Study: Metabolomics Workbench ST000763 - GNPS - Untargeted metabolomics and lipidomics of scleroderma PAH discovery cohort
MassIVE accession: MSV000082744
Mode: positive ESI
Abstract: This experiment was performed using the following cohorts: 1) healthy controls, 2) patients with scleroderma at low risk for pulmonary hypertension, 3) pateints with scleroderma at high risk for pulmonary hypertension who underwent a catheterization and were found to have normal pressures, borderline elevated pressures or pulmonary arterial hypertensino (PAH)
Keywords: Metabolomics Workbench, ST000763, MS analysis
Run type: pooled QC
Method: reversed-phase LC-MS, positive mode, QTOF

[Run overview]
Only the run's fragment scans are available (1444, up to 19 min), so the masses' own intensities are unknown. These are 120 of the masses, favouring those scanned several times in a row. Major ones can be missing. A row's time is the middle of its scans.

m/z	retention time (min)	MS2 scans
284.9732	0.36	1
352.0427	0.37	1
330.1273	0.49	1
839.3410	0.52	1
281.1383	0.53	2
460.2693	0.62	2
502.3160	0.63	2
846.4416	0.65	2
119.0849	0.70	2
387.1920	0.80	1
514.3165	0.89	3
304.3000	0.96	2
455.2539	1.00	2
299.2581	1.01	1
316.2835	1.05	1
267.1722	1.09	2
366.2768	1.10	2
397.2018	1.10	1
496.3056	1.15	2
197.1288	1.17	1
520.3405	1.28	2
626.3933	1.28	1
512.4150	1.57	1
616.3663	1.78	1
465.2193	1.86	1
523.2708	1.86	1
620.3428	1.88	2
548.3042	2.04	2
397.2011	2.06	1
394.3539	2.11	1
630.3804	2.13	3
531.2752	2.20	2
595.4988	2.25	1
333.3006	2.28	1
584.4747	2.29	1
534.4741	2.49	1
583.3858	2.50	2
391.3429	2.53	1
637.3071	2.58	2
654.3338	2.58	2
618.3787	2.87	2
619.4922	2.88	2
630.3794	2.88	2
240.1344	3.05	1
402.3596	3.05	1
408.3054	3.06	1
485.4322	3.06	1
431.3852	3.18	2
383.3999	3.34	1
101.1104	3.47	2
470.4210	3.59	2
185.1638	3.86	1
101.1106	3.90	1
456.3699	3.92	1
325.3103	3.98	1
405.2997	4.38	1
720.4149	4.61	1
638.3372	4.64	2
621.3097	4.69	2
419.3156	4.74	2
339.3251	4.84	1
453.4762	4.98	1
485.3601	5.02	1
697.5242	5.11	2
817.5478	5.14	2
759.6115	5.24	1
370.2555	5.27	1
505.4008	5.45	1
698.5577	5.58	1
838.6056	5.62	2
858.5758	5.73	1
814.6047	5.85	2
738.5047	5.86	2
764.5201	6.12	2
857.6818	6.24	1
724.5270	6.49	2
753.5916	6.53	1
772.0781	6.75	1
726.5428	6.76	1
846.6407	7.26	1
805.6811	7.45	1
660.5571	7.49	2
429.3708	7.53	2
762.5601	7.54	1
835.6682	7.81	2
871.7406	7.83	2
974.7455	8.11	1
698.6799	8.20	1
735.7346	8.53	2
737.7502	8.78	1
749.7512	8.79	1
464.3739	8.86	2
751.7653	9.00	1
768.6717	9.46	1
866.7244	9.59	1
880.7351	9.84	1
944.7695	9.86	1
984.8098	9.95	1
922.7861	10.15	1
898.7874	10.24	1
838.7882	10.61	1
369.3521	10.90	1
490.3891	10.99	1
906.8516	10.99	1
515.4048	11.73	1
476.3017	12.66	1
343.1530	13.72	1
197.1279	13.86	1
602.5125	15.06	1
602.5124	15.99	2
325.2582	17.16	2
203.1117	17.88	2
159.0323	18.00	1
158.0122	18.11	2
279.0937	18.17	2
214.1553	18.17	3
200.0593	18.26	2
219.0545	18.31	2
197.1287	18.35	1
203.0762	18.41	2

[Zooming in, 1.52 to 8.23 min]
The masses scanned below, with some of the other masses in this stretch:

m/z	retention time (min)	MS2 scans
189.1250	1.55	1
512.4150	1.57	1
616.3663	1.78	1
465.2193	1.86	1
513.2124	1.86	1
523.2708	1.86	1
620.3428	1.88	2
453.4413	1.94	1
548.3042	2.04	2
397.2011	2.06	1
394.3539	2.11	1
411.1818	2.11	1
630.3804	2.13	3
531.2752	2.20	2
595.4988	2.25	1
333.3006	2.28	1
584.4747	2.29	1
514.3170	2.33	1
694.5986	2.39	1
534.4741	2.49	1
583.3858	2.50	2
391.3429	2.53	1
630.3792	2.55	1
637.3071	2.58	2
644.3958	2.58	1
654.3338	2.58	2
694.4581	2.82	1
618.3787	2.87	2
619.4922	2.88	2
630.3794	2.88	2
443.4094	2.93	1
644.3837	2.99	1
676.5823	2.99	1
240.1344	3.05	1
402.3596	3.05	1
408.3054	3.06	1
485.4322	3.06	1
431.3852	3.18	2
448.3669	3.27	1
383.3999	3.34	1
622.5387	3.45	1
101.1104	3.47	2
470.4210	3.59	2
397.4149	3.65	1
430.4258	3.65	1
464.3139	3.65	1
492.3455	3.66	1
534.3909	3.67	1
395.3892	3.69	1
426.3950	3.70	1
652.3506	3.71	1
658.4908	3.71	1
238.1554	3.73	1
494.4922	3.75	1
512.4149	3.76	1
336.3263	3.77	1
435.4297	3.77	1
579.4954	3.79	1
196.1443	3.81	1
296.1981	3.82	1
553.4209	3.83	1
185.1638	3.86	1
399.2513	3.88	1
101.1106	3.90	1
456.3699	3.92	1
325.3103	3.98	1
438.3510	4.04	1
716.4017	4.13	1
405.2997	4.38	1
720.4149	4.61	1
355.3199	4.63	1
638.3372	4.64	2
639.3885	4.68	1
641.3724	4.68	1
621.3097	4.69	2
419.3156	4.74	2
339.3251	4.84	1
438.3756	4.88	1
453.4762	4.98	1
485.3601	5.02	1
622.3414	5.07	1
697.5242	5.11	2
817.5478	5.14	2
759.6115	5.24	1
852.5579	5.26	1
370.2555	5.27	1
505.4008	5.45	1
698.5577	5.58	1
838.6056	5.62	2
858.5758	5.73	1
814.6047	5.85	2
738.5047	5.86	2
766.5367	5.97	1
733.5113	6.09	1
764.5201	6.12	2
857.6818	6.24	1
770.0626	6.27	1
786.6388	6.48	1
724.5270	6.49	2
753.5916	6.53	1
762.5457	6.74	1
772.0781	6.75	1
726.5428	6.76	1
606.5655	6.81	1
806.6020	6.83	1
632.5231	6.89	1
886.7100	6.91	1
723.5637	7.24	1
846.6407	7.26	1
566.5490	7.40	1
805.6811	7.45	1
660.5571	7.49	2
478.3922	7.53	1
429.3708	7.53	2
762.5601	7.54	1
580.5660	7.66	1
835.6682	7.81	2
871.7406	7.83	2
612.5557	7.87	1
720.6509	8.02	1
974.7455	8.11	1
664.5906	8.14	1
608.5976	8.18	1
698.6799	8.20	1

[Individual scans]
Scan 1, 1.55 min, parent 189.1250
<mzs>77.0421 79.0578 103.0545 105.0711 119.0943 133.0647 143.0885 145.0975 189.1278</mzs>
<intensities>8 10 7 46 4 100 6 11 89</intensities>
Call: Fragments with one fitting formula: 145.0975 C6H13N2O2+.

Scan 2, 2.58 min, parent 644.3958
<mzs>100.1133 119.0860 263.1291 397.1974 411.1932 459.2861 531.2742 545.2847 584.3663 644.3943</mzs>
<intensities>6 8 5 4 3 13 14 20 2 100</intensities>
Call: Fragments with one fitting formula: 119.0860 C9H11+.

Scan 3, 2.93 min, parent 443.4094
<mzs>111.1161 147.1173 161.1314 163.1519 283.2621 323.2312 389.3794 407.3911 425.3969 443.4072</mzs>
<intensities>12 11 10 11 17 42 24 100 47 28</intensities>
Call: Composition C27H55O4+; not identified further. (p = 0.95).
Peak assignments: 147.1173 = C11H15+; 389.3794 = C27H49O+; 407.3911 = C27H51O2+; 443.4072 = C27H55O4+ precursor

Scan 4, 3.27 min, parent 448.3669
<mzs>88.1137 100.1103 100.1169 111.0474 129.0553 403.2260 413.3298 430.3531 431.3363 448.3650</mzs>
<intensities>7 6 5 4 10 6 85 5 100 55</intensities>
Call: Losses from the precursor: H2O + NH3 to 413.3298. Fragments with one fitting formula: 129.0553 C6H9O3+.

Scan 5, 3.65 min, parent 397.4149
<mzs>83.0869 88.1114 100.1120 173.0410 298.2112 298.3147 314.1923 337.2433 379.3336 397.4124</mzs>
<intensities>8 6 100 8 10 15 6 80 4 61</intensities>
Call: Fragments with one fitting formula: 100.1120 C6H14N+, 88.1114 C5H14N+.

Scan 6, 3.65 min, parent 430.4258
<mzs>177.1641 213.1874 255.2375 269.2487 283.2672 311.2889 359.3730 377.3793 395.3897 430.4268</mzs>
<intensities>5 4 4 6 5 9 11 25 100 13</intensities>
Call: C26H56NO3+; most likely C26H52O3 as [M+NH4]+. No structure assigned. A better scan would help confirm this. (p = 0.88).
Peak assignments: 177.1641 = C13H21+; 377.3793 = C26H49O+; 395.3897 = C26H51O2+; 430.4268 = C26H56NO3+ precursor
Ranked candidates for C26H52O3 [M+NH4]+: 5% 15-hydroxyhexacosanoic acid, CCCCCCCCCCCC(O)CCCCCCCCCCCCCC(=O)O; 5% 14-hydroxyhexacosanoic acid, CCCCCCCCCCCCC(O)CCCCCCCCCCCCC(=O)O; 90% not listed

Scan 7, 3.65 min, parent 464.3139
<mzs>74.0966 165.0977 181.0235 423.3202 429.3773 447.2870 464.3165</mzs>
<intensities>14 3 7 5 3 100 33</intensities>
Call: Losses from the precursor: NH3 to 447.2870. Fragments with one fitting formula: 74.0966 C4H12N+.

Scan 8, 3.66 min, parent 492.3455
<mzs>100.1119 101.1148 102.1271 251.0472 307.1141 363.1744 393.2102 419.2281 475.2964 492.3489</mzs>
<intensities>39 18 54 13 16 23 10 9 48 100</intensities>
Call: Fragments with one fitting formula: 100.1119 C6H14N+.

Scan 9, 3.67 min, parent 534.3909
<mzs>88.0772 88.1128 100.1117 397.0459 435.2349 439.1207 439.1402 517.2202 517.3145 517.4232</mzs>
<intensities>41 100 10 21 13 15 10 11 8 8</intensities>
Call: Fragments with one fitting formula: 100.1117 C6H14N+, 88.1128 C5H14N+.

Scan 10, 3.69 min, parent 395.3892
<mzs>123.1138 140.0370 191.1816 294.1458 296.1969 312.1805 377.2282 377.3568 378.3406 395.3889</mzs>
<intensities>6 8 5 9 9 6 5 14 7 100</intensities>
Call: Unknown.

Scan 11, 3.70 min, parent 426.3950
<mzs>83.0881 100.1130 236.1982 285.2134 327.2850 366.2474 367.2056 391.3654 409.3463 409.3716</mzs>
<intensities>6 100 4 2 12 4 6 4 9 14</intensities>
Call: C26H52NO3+; most likely C26H51NO3 as [M+H]+. No structure assigned. A better scan would help confirm this. (p = 0.84).
Peak assignments: 100.1130 = C6H14N+

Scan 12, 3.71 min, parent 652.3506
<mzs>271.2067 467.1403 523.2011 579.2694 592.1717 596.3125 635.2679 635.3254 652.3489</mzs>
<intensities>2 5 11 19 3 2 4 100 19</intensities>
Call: Tentative composition C34H56NO7P2+. (p = 0.57).
Peak assignments: 467.1403 = C22H29O7P2+; 523.2011 = C26H37O7P2+; 635.3254 = C34H53O7P2+; 652.3489 = C34H56NO7P2+ precursor

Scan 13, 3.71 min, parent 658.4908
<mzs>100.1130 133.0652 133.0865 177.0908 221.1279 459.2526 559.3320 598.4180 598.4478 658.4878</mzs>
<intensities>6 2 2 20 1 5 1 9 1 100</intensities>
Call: Fragments with one fitting formula: 133.0865 C6H13O3+, 100.1130 C6H14N+.

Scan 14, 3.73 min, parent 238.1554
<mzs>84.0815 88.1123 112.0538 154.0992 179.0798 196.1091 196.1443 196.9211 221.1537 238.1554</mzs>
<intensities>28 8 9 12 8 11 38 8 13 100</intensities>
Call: Tentative composition C12H20N3O2+. (p = 0.55).
Peak assignments: 84.0815 = C5H10N+; 88.1123 = C5H14N+; 196.1091 = C9H14N3O2+; 196.1443 = C10H18N3O+; 221.1537 = C12H19N3O+•; 238.1554 = C12H20N3O2+ precursor

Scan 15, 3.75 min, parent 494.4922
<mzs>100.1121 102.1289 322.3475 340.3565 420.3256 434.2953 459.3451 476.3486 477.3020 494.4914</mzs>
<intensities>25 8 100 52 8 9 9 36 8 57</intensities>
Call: Tentative composition C32H64NO2+. (p = 0.77).
Peak assignments: 100.1121 = C6H14N+; 102.1289 = C6H16N+; 322.3475 = C22H44N+; 340.3565 = C22H46NO+; 494.4914 = C32H64NO2+ precursor

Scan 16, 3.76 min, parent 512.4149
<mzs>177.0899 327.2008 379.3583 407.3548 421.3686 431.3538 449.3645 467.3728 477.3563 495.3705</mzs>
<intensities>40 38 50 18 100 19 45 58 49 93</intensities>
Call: Tentative composition C26H58NO8+. A better scan would help confirm this.

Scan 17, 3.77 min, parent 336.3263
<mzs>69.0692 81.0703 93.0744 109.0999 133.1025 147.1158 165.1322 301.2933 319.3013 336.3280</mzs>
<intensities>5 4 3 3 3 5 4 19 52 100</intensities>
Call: Tentative composition C22H42NO+. (p = 0.86).
Peak assignments: 69.0692 = C5H9+; 81.0703 = C6H9+; 133.1025 = C10H13+; 319.3013 = C22H39O+; 336.3280 = C22H42NO+ precursor

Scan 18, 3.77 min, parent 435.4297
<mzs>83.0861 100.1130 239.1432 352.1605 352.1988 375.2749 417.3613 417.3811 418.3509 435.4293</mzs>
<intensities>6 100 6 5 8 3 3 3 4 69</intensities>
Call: Fragments with one fitting formula: 100.1130 C6H14N+, 83.0861 C6H11+. Tentative formulas, best first: C28H55N2O+, score 0.32.

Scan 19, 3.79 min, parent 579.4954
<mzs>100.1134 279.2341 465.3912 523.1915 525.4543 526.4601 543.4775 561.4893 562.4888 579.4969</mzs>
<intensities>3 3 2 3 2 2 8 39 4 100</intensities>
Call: Tentative composition C36H67O5+. A better scan would help confirm this. (p = 0.88).
Peak assignments: 279.2341 = C18H31O2+; 525.4543 = C32H61O5+; 543.4775 = C36H63O3+; 561.4893 = C36H65O4+; 579.4969 = C36H67O5+ precursor
Ranked candidates for C36H66O5 [M+H]+: 8% CCCCCCC(O)CC=CCCCCCCCC(=O)OC(=O)CCCCCCCC=CCC(O)CCCCCC; 92% not listed

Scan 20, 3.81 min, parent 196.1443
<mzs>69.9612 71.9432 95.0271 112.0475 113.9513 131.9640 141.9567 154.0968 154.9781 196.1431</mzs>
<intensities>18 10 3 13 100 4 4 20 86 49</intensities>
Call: Tentative composition C10H18N3O+. This ion alone may not settle the call. Much of the strong signal is not assigned to this ion.

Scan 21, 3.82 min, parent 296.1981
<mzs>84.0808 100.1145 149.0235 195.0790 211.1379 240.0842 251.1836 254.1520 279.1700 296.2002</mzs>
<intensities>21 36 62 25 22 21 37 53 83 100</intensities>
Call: Losses from the precursor: C3H6 to 254.1520. Fragments with one fitting formula: 84.0808 C5H10N+.

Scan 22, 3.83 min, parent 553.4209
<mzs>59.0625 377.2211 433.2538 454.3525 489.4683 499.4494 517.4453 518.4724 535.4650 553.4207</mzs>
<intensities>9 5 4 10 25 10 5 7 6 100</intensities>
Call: Losses from the precursor: HCl to 517.4453.

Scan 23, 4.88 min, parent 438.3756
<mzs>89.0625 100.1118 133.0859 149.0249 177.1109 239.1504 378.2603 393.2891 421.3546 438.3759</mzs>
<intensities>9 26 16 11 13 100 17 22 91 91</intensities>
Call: Fragments with one fitting formula: 100.1118 C6H14N+.

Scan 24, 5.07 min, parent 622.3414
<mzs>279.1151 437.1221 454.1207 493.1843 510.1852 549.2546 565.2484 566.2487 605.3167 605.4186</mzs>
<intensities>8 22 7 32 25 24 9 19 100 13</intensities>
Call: Losses from the precursor: NH3 to 605.3167.

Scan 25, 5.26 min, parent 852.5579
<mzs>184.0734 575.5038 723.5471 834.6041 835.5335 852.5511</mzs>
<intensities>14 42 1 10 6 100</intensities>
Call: Formula only (level 4): ion C43H83NO13P+; adduct uncertain.
Peak assignments: 184.0734 = C5H15NO4P+; 575.5038 = C37H67O4+; 835.5335 = C43H80O13P+

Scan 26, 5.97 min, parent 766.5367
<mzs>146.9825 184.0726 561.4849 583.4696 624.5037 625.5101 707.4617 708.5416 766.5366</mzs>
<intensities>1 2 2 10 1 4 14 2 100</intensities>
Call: Composition C41H78NNaO8P+; not identified further. (p = 0.98). Class: Glycerophospholipids.
Peak assignments: 146.9825 = C2H5NaO4P+; 561.4849 = C34H66NaO4+; 707.4617 = C38H69NaO8P+; 766.5366 = C41H78NNaO8P+ precursor

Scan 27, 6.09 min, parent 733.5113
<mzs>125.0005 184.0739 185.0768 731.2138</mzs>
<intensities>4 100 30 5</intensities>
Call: Tentative formulas, best first: C38H74N2O9P+, score 0.08.

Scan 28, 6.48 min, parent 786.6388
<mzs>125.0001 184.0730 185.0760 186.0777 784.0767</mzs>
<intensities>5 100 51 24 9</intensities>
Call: Level 4: C45H89NO7P+.
Peak assignments: 125.0001 = C2H6O4P+; 184.0730 = C5H15NO4P+

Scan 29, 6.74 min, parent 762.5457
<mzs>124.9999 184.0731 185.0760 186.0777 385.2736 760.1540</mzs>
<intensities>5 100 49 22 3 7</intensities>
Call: Lipid: PC O-36:7 (C44H76NO7P, [M+H]+). Only the total of carbons and double bonds is known.
Peak assignments: 124.9999 = C2H6O4P+; 184.0731 = C5H15NO4P+

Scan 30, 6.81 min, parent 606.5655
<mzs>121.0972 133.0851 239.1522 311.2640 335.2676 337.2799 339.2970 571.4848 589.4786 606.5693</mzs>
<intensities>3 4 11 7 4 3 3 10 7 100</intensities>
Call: Fragments with one fitting formula: 121.0972 C4H13N2O2+.

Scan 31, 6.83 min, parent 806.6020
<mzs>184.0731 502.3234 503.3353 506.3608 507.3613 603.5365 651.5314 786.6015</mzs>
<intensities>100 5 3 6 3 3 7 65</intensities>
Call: The ion is best explained as C47H85NO7P+.
Peak assignments: 184.0731 = C5H15NO4P+; 506.3608 = C26H53NO6P+; 651.5314 = C36H76O7P+

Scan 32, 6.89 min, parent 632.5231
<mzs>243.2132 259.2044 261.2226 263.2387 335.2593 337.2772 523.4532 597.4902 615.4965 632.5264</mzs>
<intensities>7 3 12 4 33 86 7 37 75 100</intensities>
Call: Composition C39H70NO5+; not identified further. (p = 1.00). Class: Glycerolipids.
Peak assignments: 261.2226 = C18H29O+; 263.2387 = C18H31O+; 335.2593 = C21H35O3+; 337.2772 = C24H35N+•; 523.4532 = C36H59O2+; 597.4902 = C39H65O4+; 632.5264 = C39H70NO5+ precursor

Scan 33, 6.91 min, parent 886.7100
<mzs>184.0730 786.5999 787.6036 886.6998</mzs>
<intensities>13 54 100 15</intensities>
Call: Tentative composition C50H98N2O8P+. What was isolated is the M+1 isotope of that ion.

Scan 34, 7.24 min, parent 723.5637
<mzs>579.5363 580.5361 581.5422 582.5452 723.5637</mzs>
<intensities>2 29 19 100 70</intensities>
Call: Losses from the precursor: C2H8NO4P to 582.5452. Tentative formulas, best first: C38H80N2O8P+, score 0.20.

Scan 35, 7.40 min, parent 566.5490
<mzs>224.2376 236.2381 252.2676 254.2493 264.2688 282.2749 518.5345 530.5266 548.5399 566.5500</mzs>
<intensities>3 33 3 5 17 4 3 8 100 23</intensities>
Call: Composition C36H72NO3+; not identified further. (p = 1.00). Class: Sphingolipids.
Peak assignments: 236.2381 = C16H30N+; 254.2493 = C16H32NO+; 264.2688 = C18H34N+; 548.5399 = C36H70NO2+; 566.5500 = C36H72NO3+ precursor

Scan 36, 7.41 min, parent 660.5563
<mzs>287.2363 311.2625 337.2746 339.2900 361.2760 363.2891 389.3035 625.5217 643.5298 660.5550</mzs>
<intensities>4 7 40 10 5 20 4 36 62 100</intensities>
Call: diacylglycerol; DG 18:2_20:3; C41H70O5; [M+NH4]+.
Peak assignments: 287.2363 = C20H31O+; 311.2625 = C22H33N+•; 337.2746 = C21H37O3+; 339.2900 = C21H39O3+; 361.2760 = C23H37O3+; 363.2891 = C23H39O3+; 625.5217 = C41H69O4+; 643.5298 = C41H71O5+; 660.5550 = C41H74NO5+ precursor

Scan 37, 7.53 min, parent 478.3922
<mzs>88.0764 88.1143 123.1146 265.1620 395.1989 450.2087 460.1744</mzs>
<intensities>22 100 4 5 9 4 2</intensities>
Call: Tentative composition C29H52NO4+. A better scan would help confirm this.

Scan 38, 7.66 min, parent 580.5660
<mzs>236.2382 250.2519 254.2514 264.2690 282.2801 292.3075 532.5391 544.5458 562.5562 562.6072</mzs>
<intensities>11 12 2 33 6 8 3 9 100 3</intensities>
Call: [M+H]+ of Cer 37:1;O2, C37H73NO3 (rule-based lipid annotation).
Peak assignments: 236.2382 = C16H30N+; 264.2690 = C18H34N+; 282.2801 = C18H36NO+; 544.5458 = C37H70NO+; 562.5562 = C37H72NO2+

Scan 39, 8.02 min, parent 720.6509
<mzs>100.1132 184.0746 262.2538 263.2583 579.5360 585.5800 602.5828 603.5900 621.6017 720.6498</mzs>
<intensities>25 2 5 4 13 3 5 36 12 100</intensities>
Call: Tentative composition C45H86NO5+. (p = 0.78).
Peak assignments: 100.1132 = C6H14N+; 262.2538 = C18H32N+; 579.5360 = C37H71O4+; 602.5828 = C44H74+•; 603.5900 = C44H75+; 621.6017 = C44H77O+; 720.6498 = C45H86NO5+ precursor

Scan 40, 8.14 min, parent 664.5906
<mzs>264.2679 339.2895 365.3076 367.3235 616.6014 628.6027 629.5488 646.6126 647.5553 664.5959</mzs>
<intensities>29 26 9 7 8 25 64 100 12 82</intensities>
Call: Level 4: C41H78NO5+.
Peak assignments: 264.2679 = C18H34N+; 339.2895 = C21H39O3+; 365.3076 = C23H41O3+; 367.3235 = C23H43O3+; 629.5488 = C41H73O4+; 664.5959 = C41H78NO5+ precursor

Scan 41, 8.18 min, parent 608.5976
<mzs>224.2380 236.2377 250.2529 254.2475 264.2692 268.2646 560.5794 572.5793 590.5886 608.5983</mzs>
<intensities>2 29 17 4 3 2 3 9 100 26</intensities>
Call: Composition C39H78NO3+; not identified further. (p = 1.00). Class: Sphingolipids.
Peak assignments: 236.2377 = C16H30N+; 250.2529 = C17H32N+; 254.2475 = C16H32NO+; 572.5793 = C39H74NO+; 590.5886 = C39H76NO2+; 608.5983 = C39H78NO3+ precursor

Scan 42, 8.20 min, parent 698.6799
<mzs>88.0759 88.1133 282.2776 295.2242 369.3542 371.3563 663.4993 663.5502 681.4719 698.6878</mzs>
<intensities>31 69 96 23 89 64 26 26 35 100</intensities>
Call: Tentative composition C47H88NO2+. A better scan would help confirm this.

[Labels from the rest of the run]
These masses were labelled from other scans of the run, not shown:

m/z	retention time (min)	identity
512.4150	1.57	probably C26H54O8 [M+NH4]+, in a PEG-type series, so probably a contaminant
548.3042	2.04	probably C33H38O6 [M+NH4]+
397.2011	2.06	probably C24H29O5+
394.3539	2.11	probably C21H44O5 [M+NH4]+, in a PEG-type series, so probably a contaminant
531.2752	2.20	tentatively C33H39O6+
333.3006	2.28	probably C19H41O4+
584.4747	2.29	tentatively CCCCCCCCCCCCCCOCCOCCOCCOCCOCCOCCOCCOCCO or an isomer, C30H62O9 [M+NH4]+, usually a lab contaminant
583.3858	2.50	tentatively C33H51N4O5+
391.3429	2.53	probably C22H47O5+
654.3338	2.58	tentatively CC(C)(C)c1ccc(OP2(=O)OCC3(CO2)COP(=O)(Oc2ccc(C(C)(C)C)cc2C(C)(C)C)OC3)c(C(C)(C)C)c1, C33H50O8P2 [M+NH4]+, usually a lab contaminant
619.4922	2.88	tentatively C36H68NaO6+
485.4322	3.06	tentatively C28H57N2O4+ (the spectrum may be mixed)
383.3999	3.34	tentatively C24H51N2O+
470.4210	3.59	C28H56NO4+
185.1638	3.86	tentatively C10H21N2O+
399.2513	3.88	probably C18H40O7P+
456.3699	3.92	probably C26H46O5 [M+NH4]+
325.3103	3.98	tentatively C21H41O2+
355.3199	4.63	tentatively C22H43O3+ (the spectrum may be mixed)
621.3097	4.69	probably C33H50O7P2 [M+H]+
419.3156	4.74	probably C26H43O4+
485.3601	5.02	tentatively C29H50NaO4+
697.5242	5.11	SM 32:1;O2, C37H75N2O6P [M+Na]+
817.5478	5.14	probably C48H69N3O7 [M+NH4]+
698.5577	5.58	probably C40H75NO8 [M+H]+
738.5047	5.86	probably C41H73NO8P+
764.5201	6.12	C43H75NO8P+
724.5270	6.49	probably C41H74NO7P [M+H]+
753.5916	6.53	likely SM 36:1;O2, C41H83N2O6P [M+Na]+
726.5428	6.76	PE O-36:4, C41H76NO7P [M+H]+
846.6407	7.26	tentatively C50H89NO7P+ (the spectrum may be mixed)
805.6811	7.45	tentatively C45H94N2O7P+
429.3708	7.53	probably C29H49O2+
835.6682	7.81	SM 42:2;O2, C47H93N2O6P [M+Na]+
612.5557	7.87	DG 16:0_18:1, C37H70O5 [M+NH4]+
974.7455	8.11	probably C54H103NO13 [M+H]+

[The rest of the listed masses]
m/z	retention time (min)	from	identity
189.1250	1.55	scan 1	unlabelled
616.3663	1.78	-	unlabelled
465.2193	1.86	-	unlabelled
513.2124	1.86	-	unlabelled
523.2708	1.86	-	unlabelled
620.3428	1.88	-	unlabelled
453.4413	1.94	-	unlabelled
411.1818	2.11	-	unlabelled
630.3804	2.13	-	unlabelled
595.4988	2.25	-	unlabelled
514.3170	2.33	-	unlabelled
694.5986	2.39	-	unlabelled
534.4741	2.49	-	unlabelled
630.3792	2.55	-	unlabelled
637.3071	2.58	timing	probably [M+H]+ of the molecule that gives 654.3338 (C33H50O8P2), usually a lab contaminant
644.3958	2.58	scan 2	unlabelled
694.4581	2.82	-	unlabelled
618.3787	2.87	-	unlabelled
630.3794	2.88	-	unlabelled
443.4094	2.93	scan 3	C27H55O4+
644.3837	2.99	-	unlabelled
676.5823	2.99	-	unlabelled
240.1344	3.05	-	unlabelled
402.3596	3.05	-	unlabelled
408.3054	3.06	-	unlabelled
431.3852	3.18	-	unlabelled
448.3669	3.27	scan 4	unlabelled
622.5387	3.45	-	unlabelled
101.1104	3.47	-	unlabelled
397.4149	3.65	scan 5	unlabelled
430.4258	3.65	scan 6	probably C26H52O3 [M+NH4]+
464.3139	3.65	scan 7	unlabelled
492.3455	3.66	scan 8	unlabelled
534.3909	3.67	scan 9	unlabelled
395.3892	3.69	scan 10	unlabelled
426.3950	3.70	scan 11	probably C26H51NO3 [M+H]+
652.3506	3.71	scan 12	tentatively C34H56NO7P2+
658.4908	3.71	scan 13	unlabelled
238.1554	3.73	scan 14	tentatively C12H20N3O2+
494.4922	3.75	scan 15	tentatively C32H64NO2+
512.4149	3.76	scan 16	tentatively C26H58NO8+
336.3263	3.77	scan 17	tentatively C22H42NO+
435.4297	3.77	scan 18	unlabelled
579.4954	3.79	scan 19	tentatively C36H67O5+
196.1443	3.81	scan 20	tentatively C10H18N3O+ (the spectrum may be mixed)
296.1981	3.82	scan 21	unlabelled
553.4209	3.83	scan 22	unlabelled
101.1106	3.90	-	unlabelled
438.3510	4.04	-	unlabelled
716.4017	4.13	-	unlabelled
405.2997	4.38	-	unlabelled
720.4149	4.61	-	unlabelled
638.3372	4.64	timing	probably [M+NH4]+ of the molecule that gives 621.3097 (C33H50O7P2)
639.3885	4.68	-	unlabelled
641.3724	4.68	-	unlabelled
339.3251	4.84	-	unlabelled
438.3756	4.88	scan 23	unlabelled
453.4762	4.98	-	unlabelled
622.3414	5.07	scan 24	unlabelled
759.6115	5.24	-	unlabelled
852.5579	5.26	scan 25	C43H83NO13P+
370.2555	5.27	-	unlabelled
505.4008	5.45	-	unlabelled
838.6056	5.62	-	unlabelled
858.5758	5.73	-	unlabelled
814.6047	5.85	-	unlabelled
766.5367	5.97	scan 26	C41H78NNaO8P+
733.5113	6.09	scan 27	unlabelled
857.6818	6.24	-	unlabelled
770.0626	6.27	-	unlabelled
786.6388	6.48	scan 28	C45H89NO7P+
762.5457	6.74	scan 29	PC O-36:7, C44H76NO7P [M+H]+
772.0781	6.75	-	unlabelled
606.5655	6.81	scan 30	unlabelled
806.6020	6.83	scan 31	C47H85NO7P+
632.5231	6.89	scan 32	C39H70NO5+
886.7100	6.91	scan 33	perhaps an isotope peak of C50H98N2O8P+
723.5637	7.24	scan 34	unlabelled
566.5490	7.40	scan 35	C36H72NO3+
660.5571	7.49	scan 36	DG 18:2_20:3, C41H70O5 [M+NH4]+
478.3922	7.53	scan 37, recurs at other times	tentatively C29H52NO4+ (perhaps background, or a peak's tail)
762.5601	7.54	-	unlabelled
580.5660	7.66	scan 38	Cer 37:1;O2, C37H73NO3 [M+H]+
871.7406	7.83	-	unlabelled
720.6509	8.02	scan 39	tentatively C45H86NO5+
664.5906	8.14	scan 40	C41H78NO5+
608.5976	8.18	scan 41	C39H78NO3+
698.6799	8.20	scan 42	tentatively C47H88NO2+

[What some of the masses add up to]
- At 2.58 min, 2 masses probably come from one molecule, tentatively CC(C)(C)c1ccc(OP2(=O)OCC3(CO2)COP(=O)(Oc2ccc(C(C)(C)C)cc2C(C)(C)C)OC3)c(C(C)(C)C)c1 (C33H50O8P2), usually a lab contaminant: 654.3338 [M+NH4]+ and 637.3071 [M+H]+.
- At 4.69 min, 2 masses probably come from one molecule, C33H50O7P2: 621.3097 [M+H]+ and 638.3372 [M+NH4]+.